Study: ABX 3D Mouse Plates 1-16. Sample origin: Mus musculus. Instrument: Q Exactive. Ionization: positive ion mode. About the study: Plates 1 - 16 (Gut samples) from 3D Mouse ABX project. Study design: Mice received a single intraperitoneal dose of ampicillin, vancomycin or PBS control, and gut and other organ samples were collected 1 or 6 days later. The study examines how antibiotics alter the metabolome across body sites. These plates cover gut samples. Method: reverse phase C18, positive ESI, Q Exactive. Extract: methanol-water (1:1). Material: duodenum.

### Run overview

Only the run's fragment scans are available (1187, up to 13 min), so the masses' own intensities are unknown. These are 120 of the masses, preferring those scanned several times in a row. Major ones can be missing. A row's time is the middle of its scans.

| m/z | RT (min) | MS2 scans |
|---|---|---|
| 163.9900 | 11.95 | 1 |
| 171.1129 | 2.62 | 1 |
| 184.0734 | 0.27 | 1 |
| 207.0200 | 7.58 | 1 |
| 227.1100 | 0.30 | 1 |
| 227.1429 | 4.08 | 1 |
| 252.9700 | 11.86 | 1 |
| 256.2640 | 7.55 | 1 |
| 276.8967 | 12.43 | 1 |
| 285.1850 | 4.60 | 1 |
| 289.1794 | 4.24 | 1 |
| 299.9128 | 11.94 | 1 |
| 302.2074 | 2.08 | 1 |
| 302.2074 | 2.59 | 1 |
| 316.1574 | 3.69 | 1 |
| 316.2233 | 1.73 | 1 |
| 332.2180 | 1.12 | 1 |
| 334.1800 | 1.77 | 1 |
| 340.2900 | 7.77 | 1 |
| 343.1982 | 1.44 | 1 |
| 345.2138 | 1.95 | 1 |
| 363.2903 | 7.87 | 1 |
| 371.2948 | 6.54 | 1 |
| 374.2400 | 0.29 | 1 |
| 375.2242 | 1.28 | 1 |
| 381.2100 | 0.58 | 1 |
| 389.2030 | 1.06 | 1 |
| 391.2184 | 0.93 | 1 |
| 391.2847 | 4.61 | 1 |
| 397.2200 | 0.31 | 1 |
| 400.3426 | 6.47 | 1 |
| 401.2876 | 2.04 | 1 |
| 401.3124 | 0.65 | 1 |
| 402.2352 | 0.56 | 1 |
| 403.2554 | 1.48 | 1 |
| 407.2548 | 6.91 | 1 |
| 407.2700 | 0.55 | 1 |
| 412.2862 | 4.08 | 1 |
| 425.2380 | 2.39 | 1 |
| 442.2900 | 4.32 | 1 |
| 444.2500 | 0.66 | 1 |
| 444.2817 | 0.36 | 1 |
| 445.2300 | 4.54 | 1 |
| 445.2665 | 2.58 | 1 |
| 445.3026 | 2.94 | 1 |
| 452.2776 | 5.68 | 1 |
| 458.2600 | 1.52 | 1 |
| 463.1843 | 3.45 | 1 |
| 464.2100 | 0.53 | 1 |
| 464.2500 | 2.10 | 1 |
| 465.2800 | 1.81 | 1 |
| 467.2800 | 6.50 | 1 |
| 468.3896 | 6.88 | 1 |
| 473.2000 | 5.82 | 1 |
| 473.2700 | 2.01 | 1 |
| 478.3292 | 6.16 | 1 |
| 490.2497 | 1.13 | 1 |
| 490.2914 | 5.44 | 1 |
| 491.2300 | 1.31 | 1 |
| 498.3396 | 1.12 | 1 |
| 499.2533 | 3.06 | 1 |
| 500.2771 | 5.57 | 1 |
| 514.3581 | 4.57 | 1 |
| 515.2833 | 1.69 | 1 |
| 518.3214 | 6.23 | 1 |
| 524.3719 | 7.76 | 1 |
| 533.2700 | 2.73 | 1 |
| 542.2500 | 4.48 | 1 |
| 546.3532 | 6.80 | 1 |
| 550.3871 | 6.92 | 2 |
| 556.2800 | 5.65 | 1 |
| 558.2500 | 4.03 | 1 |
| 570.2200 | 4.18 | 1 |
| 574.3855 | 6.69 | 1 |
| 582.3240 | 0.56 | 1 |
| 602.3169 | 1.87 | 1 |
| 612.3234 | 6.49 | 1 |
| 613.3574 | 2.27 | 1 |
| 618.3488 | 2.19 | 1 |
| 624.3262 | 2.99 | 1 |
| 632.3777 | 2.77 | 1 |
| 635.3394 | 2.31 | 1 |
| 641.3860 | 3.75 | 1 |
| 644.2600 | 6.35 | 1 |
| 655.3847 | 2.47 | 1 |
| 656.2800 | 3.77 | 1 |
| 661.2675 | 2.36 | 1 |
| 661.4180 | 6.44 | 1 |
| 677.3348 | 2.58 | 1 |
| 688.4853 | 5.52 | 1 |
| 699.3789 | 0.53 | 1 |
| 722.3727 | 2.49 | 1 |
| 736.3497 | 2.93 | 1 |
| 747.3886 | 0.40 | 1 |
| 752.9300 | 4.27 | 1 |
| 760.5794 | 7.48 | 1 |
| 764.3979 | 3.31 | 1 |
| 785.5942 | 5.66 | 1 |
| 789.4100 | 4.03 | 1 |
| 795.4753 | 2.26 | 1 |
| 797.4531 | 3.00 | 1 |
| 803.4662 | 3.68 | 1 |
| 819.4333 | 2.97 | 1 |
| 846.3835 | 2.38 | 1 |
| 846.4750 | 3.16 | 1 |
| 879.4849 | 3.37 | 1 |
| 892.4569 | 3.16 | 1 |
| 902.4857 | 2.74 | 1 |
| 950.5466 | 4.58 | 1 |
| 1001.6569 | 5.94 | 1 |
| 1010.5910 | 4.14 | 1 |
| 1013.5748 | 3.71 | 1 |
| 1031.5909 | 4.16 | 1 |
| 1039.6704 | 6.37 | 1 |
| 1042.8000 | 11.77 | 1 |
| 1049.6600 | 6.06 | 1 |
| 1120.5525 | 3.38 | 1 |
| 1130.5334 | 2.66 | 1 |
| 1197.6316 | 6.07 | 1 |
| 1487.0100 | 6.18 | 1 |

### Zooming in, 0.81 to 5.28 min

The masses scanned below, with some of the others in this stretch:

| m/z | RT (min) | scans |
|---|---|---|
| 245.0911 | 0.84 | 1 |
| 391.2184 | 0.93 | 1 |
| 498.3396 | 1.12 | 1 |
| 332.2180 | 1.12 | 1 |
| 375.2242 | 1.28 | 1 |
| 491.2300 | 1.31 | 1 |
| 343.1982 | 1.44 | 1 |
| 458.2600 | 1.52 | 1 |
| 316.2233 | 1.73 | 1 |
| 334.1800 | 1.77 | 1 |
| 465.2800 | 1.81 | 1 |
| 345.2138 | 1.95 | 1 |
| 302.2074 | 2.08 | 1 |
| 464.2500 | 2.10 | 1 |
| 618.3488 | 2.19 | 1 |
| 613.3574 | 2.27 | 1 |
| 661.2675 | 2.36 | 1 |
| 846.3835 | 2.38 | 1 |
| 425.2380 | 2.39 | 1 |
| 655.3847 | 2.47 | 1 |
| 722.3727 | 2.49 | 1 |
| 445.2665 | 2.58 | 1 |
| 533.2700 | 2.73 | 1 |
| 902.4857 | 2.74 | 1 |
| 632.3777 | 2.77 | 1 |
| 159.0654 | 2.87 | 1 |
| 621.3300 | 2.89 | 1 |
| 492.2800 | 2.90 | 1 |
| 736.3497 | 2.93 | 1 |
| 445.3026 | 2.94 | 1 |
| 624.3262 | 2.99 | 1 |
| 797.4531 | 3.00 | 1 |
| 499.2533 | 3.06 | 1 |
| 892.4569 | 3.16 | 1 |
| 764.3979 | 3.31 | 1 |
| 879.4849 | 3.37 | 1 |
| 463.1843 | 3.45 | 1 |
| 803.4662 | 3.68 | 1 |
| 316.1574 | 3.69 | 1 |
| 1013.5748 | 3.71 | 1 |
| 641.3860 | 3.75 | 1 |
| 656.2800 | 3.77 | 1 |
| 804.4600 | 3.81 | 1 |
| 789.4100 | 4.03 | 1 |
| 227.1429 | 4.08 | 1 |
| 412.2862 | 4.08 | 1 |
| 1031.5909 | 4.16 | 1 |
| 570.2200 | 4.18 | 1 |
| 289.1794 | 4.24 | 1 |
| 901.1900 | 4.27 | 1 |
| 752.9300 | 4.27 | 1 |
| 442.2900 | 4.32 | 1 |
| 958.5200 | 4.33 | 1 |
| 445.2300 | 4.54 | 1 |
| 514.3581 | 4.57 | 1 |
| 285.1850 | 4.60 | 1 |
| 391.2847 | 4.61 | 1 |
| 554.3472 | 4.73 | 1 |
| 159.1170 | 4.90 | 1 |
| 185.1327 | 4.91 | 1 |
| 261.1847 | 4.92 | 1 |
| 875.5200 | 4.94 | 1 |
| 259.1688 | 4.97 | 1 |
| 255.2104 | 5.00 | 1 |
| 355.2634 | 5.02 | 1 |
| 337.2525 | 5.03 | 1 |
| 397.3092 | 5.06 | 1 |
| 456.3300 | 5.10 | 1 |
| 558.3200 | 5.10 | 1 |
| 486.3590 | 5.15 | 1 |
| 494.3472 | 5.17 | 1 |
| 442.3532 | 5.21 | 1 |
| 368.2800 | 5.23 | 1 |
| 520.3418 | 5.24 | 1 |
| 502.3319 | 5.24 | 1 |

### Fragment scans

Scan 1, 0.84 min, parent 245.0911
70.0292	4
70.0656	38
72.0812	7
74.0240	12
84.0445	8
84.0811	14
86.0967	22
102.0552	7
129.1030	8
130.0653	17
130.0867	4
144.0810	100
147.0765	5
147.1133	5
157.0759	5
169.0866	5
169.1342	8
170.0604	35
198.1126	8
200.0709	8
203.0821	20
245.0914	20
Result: Ion formula probably C13H13N2O3+. This scan alone may not settle the call.
Assigned peaks: 245.0914 C13H13N2O3+ precursor | 203.0821 C11H11N2O2+ (C2H2O lost) | 200.0709 C12H10NO2+ (CH3NO lost) | 170.0604 C11H8NO+ (C2H5NO2 lost) | 157.0759 C10H9N2+ (C3H4O3 lost) | 144.0810 C10H10N+ | 130.0653 C9H8N+ | 102.0552 C4H8NO2+ | 84.0445 C4H6NO+ | 74.0240 C2H4NO2+ | 70.0656 C4H8N+ | 70.0292 C3H4NO+
Possible structures for C13H12N2O3 [M+H]+ (probability): 2-[2-(1H-indol-3-yl)-4-oxoazetidin-1-yl]acetic acid, O=C(O)CN1C(=O)CC1c1c[nH]c2ccccc12 8% | O=Cn1c2c(c3ccccc31)CC(C(=O)O)NC2 6% | other 86%

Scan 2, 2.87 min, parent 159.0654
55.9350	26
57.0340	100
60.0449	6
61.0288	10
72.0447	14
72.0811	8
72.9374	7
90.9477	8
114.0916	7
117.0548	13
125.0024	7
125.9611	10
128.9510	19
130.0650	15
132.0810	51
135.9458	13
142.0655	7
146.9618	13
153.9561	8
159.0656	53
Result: Ion formula probably C7H11O4+.

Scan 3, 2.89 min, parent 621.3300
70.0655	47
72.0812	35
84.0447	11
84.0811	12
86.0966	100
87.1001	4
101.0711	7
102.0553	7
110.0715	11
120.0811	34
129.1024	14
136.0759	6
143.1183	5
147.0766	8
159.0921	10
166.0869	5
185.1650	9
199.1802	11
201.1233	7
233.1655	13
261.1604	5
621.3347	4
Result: Ion formula probably C26H49N6O9S+. This scan alone may not settle the call.
Assigned peaks: 621.3347 C26H49N6O9S+ precursor | 261.1604 C15H21N2O2+ | 233.1655 C14H21N2O+ | 201.1233 C9H17N2O3+ | 199.1802 C11H23N2O+ | 185.1650 C10H21N2O+ | 166.0869 C9H12NO2+ | 159.0921 C10H11N2+ | 147.0766 C5H11N2O3+ | 143.1183 C7H15N2O+ | 136.0759 C8H10NO+ | 120.0811 C8H10N+ | 110.0715 C5H8N3+ | 102.0553 C4H8NO2+ | 101.0711 C4H9N2O+ | 86.0966 C5H12N+ | 84.0811 C5H10N+ | 84.0447 C4H6NO+ | 72.0812 C4H10N+ | 70.0655 C4H8N+

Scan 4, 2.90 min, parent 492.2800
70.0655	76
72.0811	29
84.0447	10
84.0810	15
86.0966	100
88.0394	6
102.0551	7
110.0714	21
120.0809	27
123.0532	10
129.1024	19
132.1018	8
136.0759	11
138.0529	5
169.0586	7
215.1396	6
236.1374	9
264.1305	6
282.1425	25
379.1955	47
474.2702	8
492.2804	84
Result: Small ions: 136.0759 C8H10NO+, 120.0809 C8H10N+, 110.0714 C5H8N3+, 102.0551 C4H8NO2+, 88.0394 C3H6NO2+, 86.0966 C5H12N+, 84.0810 C5H10N+, 84.0447 C4H6NO+, 72.0811 C4H10N+, 70.0655 C4H8N+. Often a marker: 120.0809 (phenylalanine immonium), 110.0714 (histidine immonium), 86.0966 (leucine or isoleucine immonium); isomers are possible. No confident formula. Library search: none.

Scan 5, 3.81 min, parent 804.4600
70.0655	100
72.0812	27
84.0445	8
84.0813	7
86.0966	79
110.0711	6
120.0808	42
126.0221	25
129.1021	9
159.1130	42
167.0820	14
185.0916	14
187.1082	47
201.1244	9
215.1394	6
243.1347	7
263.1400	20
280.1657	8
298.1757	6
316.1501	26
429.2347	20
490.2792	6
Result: Small ions: 167.0820 C8H11N2O2+, 159.1130 C7H15N2O2+, 120.0808 C8H10N+, 110.0711 C5H8N3+, 86.0966 C5H12N+, 84.0813 C5H10N+, 84.0445 C4H6NO+, 72.0812 C4H10N+, 70.0655 C4H8N+. Often a marker: 120.0808 (phenylalanine immonium), 86.0966 (leucine or isoleucine immonium), 70.0655 (proline immonium); isomers are possible. No confident formula. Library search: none.

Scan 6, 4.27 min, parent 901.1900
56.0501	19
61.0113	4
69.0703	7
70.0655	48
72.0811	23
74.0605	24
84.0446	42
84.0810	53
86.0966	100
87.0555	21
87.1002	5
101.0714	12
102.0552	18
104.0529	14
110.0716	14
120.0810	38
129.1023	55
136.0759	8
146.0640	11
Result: Small ions: 136.0759 C8H10NO+, 120.0810 C8H10N+, 110.0716 C5H8N3+, 102.0552 C4H8NO2+, 101.0714 C4H9N2O+, 87.0555 C3H7N2O+, 86.0966 C5H12N+, 84.0810 C5H10N+, 84.0446 C4H6NO+, 74.0605 C3H8NO+, 72.0811 C4H10N+, 70.0655 C4H8N+, 69.0703 C5H9+, 56.0501 C3H6N+. Often a marker: 120.0810 (phenylalanine immonium), 86.0966 (leucine or isoleucine immonium), 84.0810 (lysine or pipecolate immonium); isomers are possible. No confident formula. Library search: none.

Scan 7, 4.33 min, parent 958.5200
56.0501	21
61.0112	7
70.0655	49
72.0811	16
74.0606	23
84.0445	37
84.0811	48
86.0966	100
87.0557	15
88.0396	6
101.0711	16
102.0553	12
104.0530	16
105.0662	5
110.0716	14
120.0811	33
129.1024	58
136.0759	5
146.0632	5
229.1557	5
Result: Small ions: 136.0759 C8H10NO+, 120.0811 C8H10N+, 110.0716 C5H8N3+, 105.0662 C3H9N2O2+, 102.0553 C4H8NO2+, 101.0711 C4H9N2O+, 88.0396 C3H6NO2+, 87.0557 C3H7N2O+, 86.0966 C5H12N+, 84.0811 C5H10N+, 84.0445 C4H6NO+, 74.0606 C3H8NO+, 72.0811 C4H10N+, 70.0655 C4H8N+, 56.0501 C3H6N+. Often a marker: 120.0811 (phenylalanine immonium), 86.0966 (leucine or isoleucine immonium), 84.0811 (lysine or pipecolate immonium); isomers are possible. No confident formula. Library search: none.

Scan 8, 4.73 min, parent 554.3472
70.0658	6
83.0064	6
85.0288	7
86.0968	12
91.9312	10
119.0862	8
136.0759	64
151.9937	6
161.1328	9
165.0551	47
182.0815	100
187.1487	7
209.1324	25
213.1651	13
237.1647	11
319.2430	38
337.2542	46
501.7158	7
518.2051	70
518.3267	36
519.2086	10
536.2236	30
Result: [M+H-H2O]+ of C33H49NO7; a weak lead is Tyr-CA, CC(CCC(=O)NC(Cc1ccc(O)cc1)C(=O)O)C1CCC2C3C(O)CC4CC(O)CCC4(C)C3CC(O)C12C or something close to it. Another ion of the same compound would help confirm this.
Assigned peaks: 518.3267 C33H44NO4+ (2 H2O lost) | 337.2542 C24H33O+ | 319.2430 C24H31+ | 237.1647 C18H21+ | 213.1651 C16H21+ | 209.1324 C16H17+ | 187.1487 C14H19+ | 182.0815 C9H12NO3+ | 165.0551 C9H9O3+ | 161.1328 C12H17+ | 136.0759 C8H10NO+ | 119.0862 C9H11+ | 86.0968 C5H12N+ | 85.0288 C4H5O2+ | 70.0658 C4H8N+

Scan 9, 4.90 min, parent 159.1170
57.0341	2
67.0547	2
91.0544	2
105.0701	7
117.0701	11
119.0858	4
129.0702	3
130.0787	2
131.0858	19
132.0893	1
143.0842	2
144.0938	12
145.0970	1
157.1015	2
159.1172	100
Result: Composition C12H15+; not identified further.
Assigned peaks: 159.1172 C12H15+ precursor | 144.0938 C11H12+• | 131.0858 C10H11+ (C2H4 lost) | 129.0702 C10H9+ (C2H6 lost) | 119.0858 C9H11+ (C3H4 lost) | 117.0701 C9H9+ (C3H6 lost) | 105.0701 C8H9+ (C4H6 lost) | 91.0544 C7H7+ (C5H8 lost) | 67.0547 C5H7+ (C7H8 lost)

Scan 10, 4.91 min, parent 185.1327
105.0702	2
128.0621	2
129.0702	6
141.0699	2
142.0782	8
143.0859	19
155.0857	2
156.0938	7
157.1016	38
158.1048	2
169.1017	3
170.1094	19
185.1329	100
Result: Composition C14H17+; not identified further.
Assigned peaks: 185.1329 C14H17+ precursor | 170.1094 C13H14+• | 169.1017 C13H13+ (CH4 lost) | 157.1016 C12H13+ (C2H4 lost) | 156.0938 C12H12+• | 155.0857 C12H11+ (C2H6 lost) | 143.0859 C11H11+ (C3H6 lost) | 142.0782 C11H10+• | 141.0699 C11H9+ (C3H8 lost) | 129.0702 C10H9+ (C4H8 lost) | 105.0702 C8H9+ (C6H8 lost)

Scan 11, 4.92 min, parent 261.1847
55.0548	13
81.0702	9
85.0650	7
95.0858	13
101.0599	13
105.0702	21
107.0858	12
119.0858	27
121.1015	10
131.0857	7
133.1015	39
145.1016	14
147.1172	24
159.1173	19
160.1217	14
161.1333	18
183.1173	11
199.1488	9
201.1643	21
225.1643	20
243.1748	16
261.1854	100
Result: Composition C17H25O2+; not identified further.
Assigned peaks: 261.1854 C17H25O2+ precursor | 243.1748 C17H23O+ (H2O lost) | 225.1643 C17H21+ (2 H2O lost) | 201.1643 C15H21+ (C2H4O2 lost) | 199.1488 C15H19+ (C2H6O2 lost) | 183.1173 C14H15+ | 161.1333 C12H17+ | 159.1173 C12H15+ | 147.1172 C11H15+ | 145.1016 C11H13+ | 133.1015 C10H13+ | 131.0857 C10H11+ | 121.1015 C9H13+ | 119.0858 C9H11+ | 107.0858 C8H11+ | 105.0702 C8H9+ | 101.0599 C5H9O2+ | 95.0858 C7H11+ | 85.0650 C5H9O+ | 81.0702 C6H9+ | 55.0548 C4H7+

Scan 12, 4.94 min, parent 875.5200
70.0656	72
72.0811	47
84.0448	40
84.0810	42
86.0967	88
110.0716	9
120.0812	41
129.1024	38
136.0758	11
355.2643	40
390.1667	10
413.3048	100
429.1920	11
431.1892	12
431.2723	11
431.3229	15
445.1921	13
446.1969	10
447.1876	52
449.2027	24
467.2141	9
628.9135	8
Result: Small ions: 136.0758 C8H10NO+, 120.0812 C8H10N+, 110.0716 C5H8N3+, 86.0967 C5H12N+, 84.0810 C5H10N+, 84.0448 C4H6NO+, 72.0811 C4H10N+, 70.0656 C4H8N+. Often a marker: 120.0812 (phenylalanine immonium), 86.0967 (leucine or isoleucine immonium), 84.0810 (lysine or pipecolate immonium); isomers are possible. No confident formula. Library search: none.

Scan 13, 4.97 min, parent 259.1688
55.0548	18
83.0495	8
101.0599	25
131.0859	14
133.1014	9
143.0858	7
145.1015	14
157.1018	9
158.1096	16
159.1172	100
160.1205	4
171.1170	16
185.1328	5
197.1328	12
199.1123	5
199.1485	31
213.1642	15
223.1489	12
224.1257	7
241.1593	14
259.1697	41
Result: Composition C17H23O2+; not identified further.
Assigned peaks: 259.1697 C17H23O2+ precursor | 241.1593 C17H21O+ (H2O lost) | 223.1489 C17H19+ (2 H2O lost) | 213.1642 C16H21+ (CH2O2 lost) | 199.1485 C15H19+ (C2H4O2 lost) | 199.1123 C14H15O+ (C3H8O lost) | 197.1328 C15H17+ (C2H6O2 lost) | 185.1328 C14H17+ (C3H6O2 lost) | 171.1170 C13H15+ (C4H8O2 lost) | 159.1172 C12H15+ | 158.1096 C12H14+• | 157.1018 C12H13+ | 145.1015 C11H13+ | 143.0858 C11H11+ | 133.1014 C10H13+ | 131.0859 C10H11+ | 101.0599 C5H9O2+ | 83.0495 C5H7O+ | 55.0548 C4H7+

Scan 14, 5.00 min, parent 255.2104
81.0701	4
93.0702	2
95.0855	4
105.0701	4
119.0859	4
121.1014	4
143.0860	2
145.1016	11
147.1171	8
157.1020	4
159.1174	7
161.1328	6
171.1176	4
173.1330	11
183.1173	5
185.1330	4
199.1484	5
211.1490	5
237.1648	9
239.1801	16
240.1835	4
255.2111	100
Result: Composition C19H27+; not identified further.
Assigned peaks: 255.2111 C19H27+ precursor | 239.1801 C18H23+ (CH4 lost) | 211.1490 C16H19+ (C3H8 lost) | 199.1484 C15H19+ (C4H8 lost) | 185.1330 C14H17+ (C5H10 lost) | 183.1173 C14H15+ (C5H12 lost) | 173.1330 C13H17+ (C6H10 lost) | 171.1176 C13H15+ (C6H12 lost) | 161.1328 C12H17+ (C7H10 lost) | 159.1174 C12H15+ (C7H12 lost) | 157.1020 C12H13+ (C7H14 lost) | 147.1171 C11H15+ | 145.1016 C11H13+ | 143.0860 C11H11+ | 121.1014 C9H13+ | 119.0859 C9H11+ | 105.0701 C8H9+ | 95.0855 C7H11+ | 93.0702 C7H9+ | 81.0701 C6H9+
Possible structures (probability): Androsterone, CC12CCC3C(CCC4CC(O)CCC43C)C1CCC2=O as [M+H-2H2O]+ 17% | CC12CCCC1C1=CC=C3C=CCCC3(C)C1CC2 as [M+H]+ 16% | other 67%

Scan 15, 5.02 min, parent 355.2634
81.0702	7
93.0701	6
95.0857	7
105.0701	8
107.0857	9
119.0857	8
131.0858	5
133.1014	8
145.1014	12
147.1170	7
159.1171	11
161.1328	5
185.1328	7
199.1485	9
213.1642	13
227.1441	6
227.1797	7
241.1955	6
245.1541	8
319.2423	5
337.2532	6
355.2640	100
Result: Composition C24H35O2+; not identified further. Class: Steroids and steroid derivatives.
Assigned peaks: 355.2640 C24H35O2+ precursor | 337.2532 C24H33O+ (H2O lost) | 319.2423 C24H31+ (2 H2O lost) | 245.1541 C16H21O2+ | 241.1955 C18H25+ | 227.1797 C17H23+ | 227.1441 C16H19O+ | 213.1642 C16H21+ | 199.1485 C15H19+ | 185.1328 C14H17+ | 161.1328 C12H17+ | 159.1171 C12H15+ | 147.1170 C11H15+ | 145.1014 C11H13+ | 133.1014 C10H13+ | 131.0858 C10H11+ | 119.0857 C9H11+ | 107.0857 C8H11+ | 105.0701 C8H9+ | 95.0857 C7H11+ | 93.0701 C7H9+ | 81.0702 C6H9+

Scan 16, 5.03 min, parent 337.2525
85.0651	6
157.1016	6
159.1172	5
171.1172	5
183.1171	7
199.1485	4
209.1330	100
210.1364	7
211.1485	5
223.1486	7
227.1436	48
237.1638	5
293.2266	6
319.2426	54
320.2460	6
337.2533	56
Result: Ion formula probably C24H33O+.
Assigned peaks: 337.2533 C24H33O+ precursor | 319.2426 C24H31+ (H2O lost) | 293.2266 C22H29+ (C2H4O lost) | 237.1638 C18H21+ | 227.1436 C16H19O+ | 223.1486 C17H19+ | 211.1485 C16H19+ | 209.1330 C16H17+ | 199.1485 C15H19+ | 183.1171 C14H15+ | 171.1172 C13H15+ | 159.1172 C12H15+ | 157.1016 C12H13+ | 85.0651 C5H9O+

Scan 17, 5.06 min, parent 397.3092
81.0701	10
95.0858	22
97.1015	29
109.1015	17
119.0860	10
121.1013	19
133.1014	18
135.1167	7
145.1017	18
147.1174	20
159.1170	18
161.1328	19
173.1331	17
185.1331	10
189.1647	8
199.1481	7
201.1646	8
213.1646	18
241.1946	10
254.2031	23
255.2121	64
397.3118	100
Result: Composition C27H41O2+; not identified further. Class: Steroids and steroid derivatives.
Assigned peaks: 397.3118 C27H41O2+ precursor | 255.2121 C19H27+ | 254.2031 C19H26+• | 241.1946 C18H25+ | 213.1646 C16H21+ | 201.1646 C15H21+ | 199.1481 C15H19+ | 189.1647 C14H21+ | 185.1331 C14H17+ | 173.1331 C13H17+ | 161.1328 C12H17+ | 159.1170 C12H15+ | 147.1174 C11H15+ | 145.1017 C11H13+ | 135.1167 C10H15+ | 133.1014 C10H13+ | 121.1013 C9H13+ | 119.0860 C9H11+ | 109.1015 C8H13+ | 97.1015 C7H13+ | 95.0858 C7H11+ | 81.0701 C6H9+

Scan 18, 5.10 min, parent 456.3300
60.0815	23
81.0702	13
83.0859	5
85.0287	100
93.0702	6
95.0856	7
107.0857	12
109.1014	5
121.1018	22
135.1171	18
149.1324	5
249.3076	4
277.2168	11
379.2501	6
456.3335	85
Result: [M+H]+ of CAR 18:2;O2, C25H45NO6 (rule-based lipid annotation). The places of the oxygens and of any double bond are not determined.
Assigned peaks: 456.3335 C25H46NO6+ precursor | 379.2501 C22H35O5+ | 277.2168 C18H29O2+ | 149.1324 C11H17+ | 135.1171 C10H15+ | 121.1018 C9H13+ | 109.1014 C8H13+ | 107.0857 C8H11+ | 95.0856 C7H11+ | 93.0702 C7H9+ | 85.0287 C4H5O2+ | 83.0859 C6H11+ | 81.0702 C6H9+ | 60.0815 C3H10N+

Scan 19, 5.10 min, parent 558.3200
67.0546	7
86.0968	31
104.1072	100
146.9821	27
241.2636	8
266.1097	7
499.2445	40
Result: C26H50NNaO8P+; most likely C26H50NO8P as [M+Na]+. No structure assigned. Class: Glycerophospholipids.
Assigned peaks: 499.2445 C23H41NaO8P+ (C3H9N lost) | 146.9821 C2H5NaO4P+ | 104.1072 C5H14NO+ | 86.0968 C5H12N+ | 67.0546 C5H7+

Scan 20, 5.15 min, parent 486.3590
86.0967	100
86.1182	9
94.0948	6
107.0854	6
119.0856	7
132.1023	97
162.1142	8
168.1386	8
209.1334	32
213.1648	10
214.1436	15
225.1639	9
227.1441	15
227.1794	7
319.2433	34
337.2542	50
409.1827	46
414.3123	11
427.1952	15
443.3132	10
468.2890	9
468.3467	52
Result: Composition C30H48NO4+; not identified further. Class: Steroids and steroid derivatives.
Assigned peaks: 468.3467 C30H46NO3+ (H2O lost) | 414.3123 C27H42O3+• | 337.2542 C24H33O+ | 227.1794 C17H23+ | 227.1441 C16H19O+ | 225.1639 C17H21+ | 214.1436 C11H20NO3+ | 213.1648 C16H21+ | 209.1334 C16H17+ | 168.1386 C10H18NO+ | 132.1023 C6H14NO2+ | 119.0856 C9H11+ | 107.0854 C8H11+ | 86.0967 C5H12N+

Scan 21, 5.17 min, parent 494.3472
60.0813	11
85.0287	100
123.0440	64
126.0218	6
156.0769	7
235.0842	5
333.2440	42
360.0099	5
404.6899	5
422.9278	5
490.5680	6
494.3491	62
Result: acylcarnitine; CAR 21:4;O2; C28H47NO6; [M+H]+.
Assigned peaks: 494.3491 C28H48NO6+ precursor | 333.2440 C21H33O3+ | 123.0440 C7H7O2+ | 85.0287 C4H5O2+ | 60.0813 C3H10N+

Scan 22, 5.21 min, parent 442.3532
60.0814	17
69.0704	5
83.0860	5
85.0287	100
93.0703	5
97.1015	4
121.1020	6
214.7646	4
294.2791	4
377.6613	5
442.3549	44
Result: acylcarnitine; CAR 18:1;O; C25H47NO5; [M+H]+.
Assigned peaks: 442.3549 C25H48NO5+ precursor | 294.2791 C19H36NO+ | 121.1020 C9H13+ | 97.1015 C7H13+ | 93.0703 C7H9+ | 85.0287 C4H5O2+ | 83.0860 C6H11+ | 69.0704 C5H9+ | 60.0814 C3H10N+

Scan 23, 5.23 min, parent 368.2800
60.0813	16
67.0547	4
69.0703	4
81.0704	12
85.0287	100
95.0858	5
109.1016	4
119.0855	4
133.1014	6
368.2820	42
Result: Composition C21H38NO4+; not identified further.
Assigned peaks: 368.2820 C21H38NO4+ precursor | 133.1014 C10H13+ | 119.0855 C9H11+ | 109.1016 C8H13+ | 95.0858 C7H11+ | 85.0287 C4H5O2+ | 81.0704 C6H9+ | 69.0703 C5H9+ | 67.0547 C5H7+ | 60.0813 C3H10N+

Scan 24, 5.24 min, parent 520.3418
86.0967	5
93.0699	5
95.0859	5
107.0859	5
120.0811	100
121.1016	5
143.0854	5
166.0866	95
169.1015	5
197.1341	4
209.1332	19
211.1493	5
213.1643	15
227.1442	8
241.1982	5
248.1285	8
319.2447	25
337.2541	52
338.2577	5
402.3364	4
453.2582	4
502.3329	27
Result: Composition C33H46NO4+; not identified further. Class: Steroids and steroid derivatives.
Assigned peaks: 502.3329 C33H44NO3+ (H2O lost) | 337.2541 C24H33O+ | 248.1285 C14H18NO3+ | 227.1442 C16H19O+ | 213.1643 C16H21+ | 211.1493 C16H19+ | 209.1332 C16H17+ | 169.1015 C13H13+ | 166.0866 C9H12NO2+ | 143.0854 C11H11+ | 121.1016 C9H13+ | 120.0811 C8H10N+ | 107.0859 C8H11+ | 95.0859 C7H11+ | 93.0699 C7H9+ | 86.0967 C5H12N+

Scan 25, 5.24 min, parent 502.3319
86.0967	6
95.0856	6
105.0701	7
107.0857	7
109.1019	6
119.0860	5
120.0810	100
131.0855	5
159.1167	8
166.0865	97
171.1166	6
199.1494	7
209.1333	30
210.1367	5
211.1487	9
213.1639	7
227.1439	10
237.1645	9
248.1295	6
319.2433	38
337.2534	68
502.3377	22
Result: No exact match. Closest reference: Phe-DCA, CC(CCC(=O)NC(Cc1ccccc1)C(=O)O)C1CCC2C3CCC4CC(O)CCC4(C)C3CC(O)C12C ([M+H-2H2O]+ 504.3472), shifted by -2.0157 (-H2). (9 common, 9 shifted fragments) Ion formula C33H44NO3+. Treat the relationship as a lead only.
Assigned peaks: 502.3377 C33H44NO3+ precursor | 337.2534 C24H33O+ | 319.2433 C24H31+ | 248.1295 C14H18NO3+ | 237.1645 C18H21+ | 227.1439 C16H19O+ | 213.1639 C16H21+ | 211.1487 C16H19+ | 209.1333 C16H17+ | 199.1494 C15H19+ | 171.1166 C13H15+ | 166.0865 C9H12NO2+ | 159.1167 C12H15+ | 131.0855 C10H11+ | 120.0810 C8H10N+ | 119.0860 C9H11+ | 109.1019 C8H13+ | 107.0857 C8H11+ | 105.0701 C8H9+ | 95.0856 C7H11+

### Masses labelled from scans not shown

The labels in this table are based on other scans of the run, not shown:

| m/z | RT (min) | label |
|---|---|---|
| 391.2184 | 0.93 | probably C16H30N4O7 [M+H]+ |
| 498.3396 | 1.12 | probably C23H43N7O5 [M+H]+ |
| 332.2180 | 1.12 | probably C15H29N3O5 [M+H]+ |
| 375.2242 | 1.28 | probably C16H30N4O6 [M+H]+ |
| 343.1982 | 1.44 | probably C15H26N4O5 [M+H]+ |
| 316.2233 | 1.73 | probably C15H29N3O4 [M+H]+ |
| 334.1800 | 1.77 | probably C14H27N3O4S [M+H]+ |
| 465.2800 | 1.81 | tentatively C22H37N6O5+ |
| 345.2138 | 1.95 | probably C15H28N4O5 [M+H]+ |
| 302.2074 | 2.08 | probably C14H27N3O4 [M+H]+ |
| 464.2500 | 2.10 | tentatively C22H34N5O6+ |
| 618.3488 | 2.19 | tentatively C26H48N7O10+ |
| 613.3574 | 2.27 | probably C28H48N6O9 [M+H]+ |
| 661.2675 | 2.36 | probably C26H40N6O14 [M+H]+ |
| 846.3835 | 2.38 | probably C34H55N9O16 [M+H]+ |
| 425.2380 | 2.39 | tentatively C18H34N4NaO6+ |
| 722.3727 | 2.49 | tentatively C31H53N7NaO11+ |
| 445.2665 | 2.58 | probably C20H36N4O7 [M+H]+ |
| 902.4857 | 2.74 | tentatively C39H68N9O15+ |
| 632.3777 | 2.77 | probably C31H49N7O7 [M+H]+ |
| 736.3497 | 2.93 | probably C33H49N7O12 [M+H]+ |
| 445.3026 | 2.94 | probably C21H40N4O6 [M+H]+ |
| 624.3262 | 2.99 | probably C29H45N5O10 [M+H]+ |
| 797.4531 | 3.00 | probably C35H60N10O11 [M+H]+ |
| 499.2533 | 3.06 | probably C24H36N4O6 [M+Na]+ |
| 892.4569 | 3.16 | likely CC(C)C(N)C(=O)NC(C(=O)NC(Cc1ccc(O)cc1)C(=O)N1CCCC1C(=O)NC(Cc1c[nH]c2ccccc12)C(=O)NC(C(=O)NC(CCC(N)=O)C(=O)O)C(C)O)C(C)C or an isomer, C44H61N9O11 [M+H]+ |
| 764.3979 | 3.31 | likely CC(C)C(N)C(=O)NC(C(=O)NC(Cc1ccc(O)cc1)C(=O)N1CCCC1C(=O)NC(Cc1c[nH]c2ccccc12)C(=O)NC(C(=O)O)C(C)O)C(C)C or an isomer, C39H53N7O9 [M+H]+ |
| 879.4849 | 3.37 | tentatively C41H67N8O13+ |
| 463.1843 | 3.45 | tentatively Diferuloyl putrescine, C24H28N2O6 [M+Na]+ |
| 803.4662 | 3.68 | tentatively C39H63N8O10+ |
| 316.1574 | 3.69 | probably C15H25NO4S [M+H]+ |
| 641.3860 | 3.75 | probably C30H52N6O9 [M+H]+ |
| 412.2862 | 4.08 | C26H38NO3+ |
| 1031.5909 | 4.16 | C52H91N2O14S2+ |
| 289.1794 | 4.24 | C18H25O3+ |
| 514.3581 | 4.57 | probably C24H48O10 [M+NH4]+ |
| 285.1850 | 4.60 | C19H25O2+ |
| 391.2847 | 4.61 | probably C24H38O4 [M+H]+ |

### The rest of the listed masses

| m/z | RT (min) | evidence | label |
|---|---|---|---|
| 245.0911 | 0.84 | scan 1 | tentatively C13H13N2O3+ |
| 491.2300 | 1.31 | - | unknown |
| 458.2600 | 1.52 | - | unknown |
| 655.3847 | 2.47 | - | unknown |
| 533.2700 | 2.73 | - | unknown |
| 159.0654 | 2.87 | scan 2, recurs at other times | tentatively C7H11O4+ (perhaps background, or a peak's tail) |
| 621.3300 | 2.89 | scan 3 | tentatively C26H49N6O9S+ |
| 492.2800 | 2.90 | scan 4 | unknown |
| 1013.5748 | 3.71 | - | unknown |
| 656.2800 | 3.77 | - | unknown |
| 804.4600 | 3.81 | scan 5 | unknown |
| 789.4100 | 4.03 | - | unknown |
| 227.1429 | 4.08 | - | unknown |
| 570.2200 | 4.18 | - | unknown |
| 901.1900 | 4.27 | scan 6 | unknown |
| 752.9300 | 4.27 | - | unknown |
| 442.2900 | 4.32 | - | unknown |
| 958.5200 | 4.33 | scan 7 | unknown |
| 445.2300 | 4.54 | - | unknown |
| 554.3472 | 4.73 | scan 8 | tentatively Tyr-CA or an isomer, C33H49NO7 [M+H-H2O]+ |
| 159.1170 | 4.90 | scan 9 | C12H15+ |
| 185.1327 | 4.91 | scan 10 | C14H17+ |
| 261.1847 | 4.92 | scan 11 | C17H25O2+ |
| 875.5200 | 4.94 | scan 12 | unknown |
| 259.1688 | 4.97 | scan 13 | C17H23O2+ |
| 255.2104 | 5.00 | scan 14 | C19H27+ |
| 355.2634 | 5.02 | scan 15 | C24H35O2+ |
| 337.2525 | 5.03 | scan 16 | tentatively C24H33O+ |
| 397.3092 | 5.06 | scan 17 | C27H41O2+ |
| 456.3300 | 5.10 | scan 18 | CAR 18:2;O2, C25H45NO6 [M+H]+ |
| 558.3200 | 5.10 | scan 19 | probably C26H50NO8P [M+Na]+ |
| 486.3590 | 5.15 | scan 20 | C30H48NO4+ |
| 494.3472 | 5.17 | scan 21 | CAR 21:4;O2, C28H47NO6 [M+H]+ |
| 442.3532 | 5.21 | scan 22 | CAR 18:1;O, C25H47NO5 [M+H]+ |
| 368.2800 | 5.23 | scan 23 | C21H38NO4+ |
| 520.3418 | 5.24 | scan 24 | C33H46NO4+ |
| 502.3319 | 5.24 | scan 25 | C33H44NO3+ |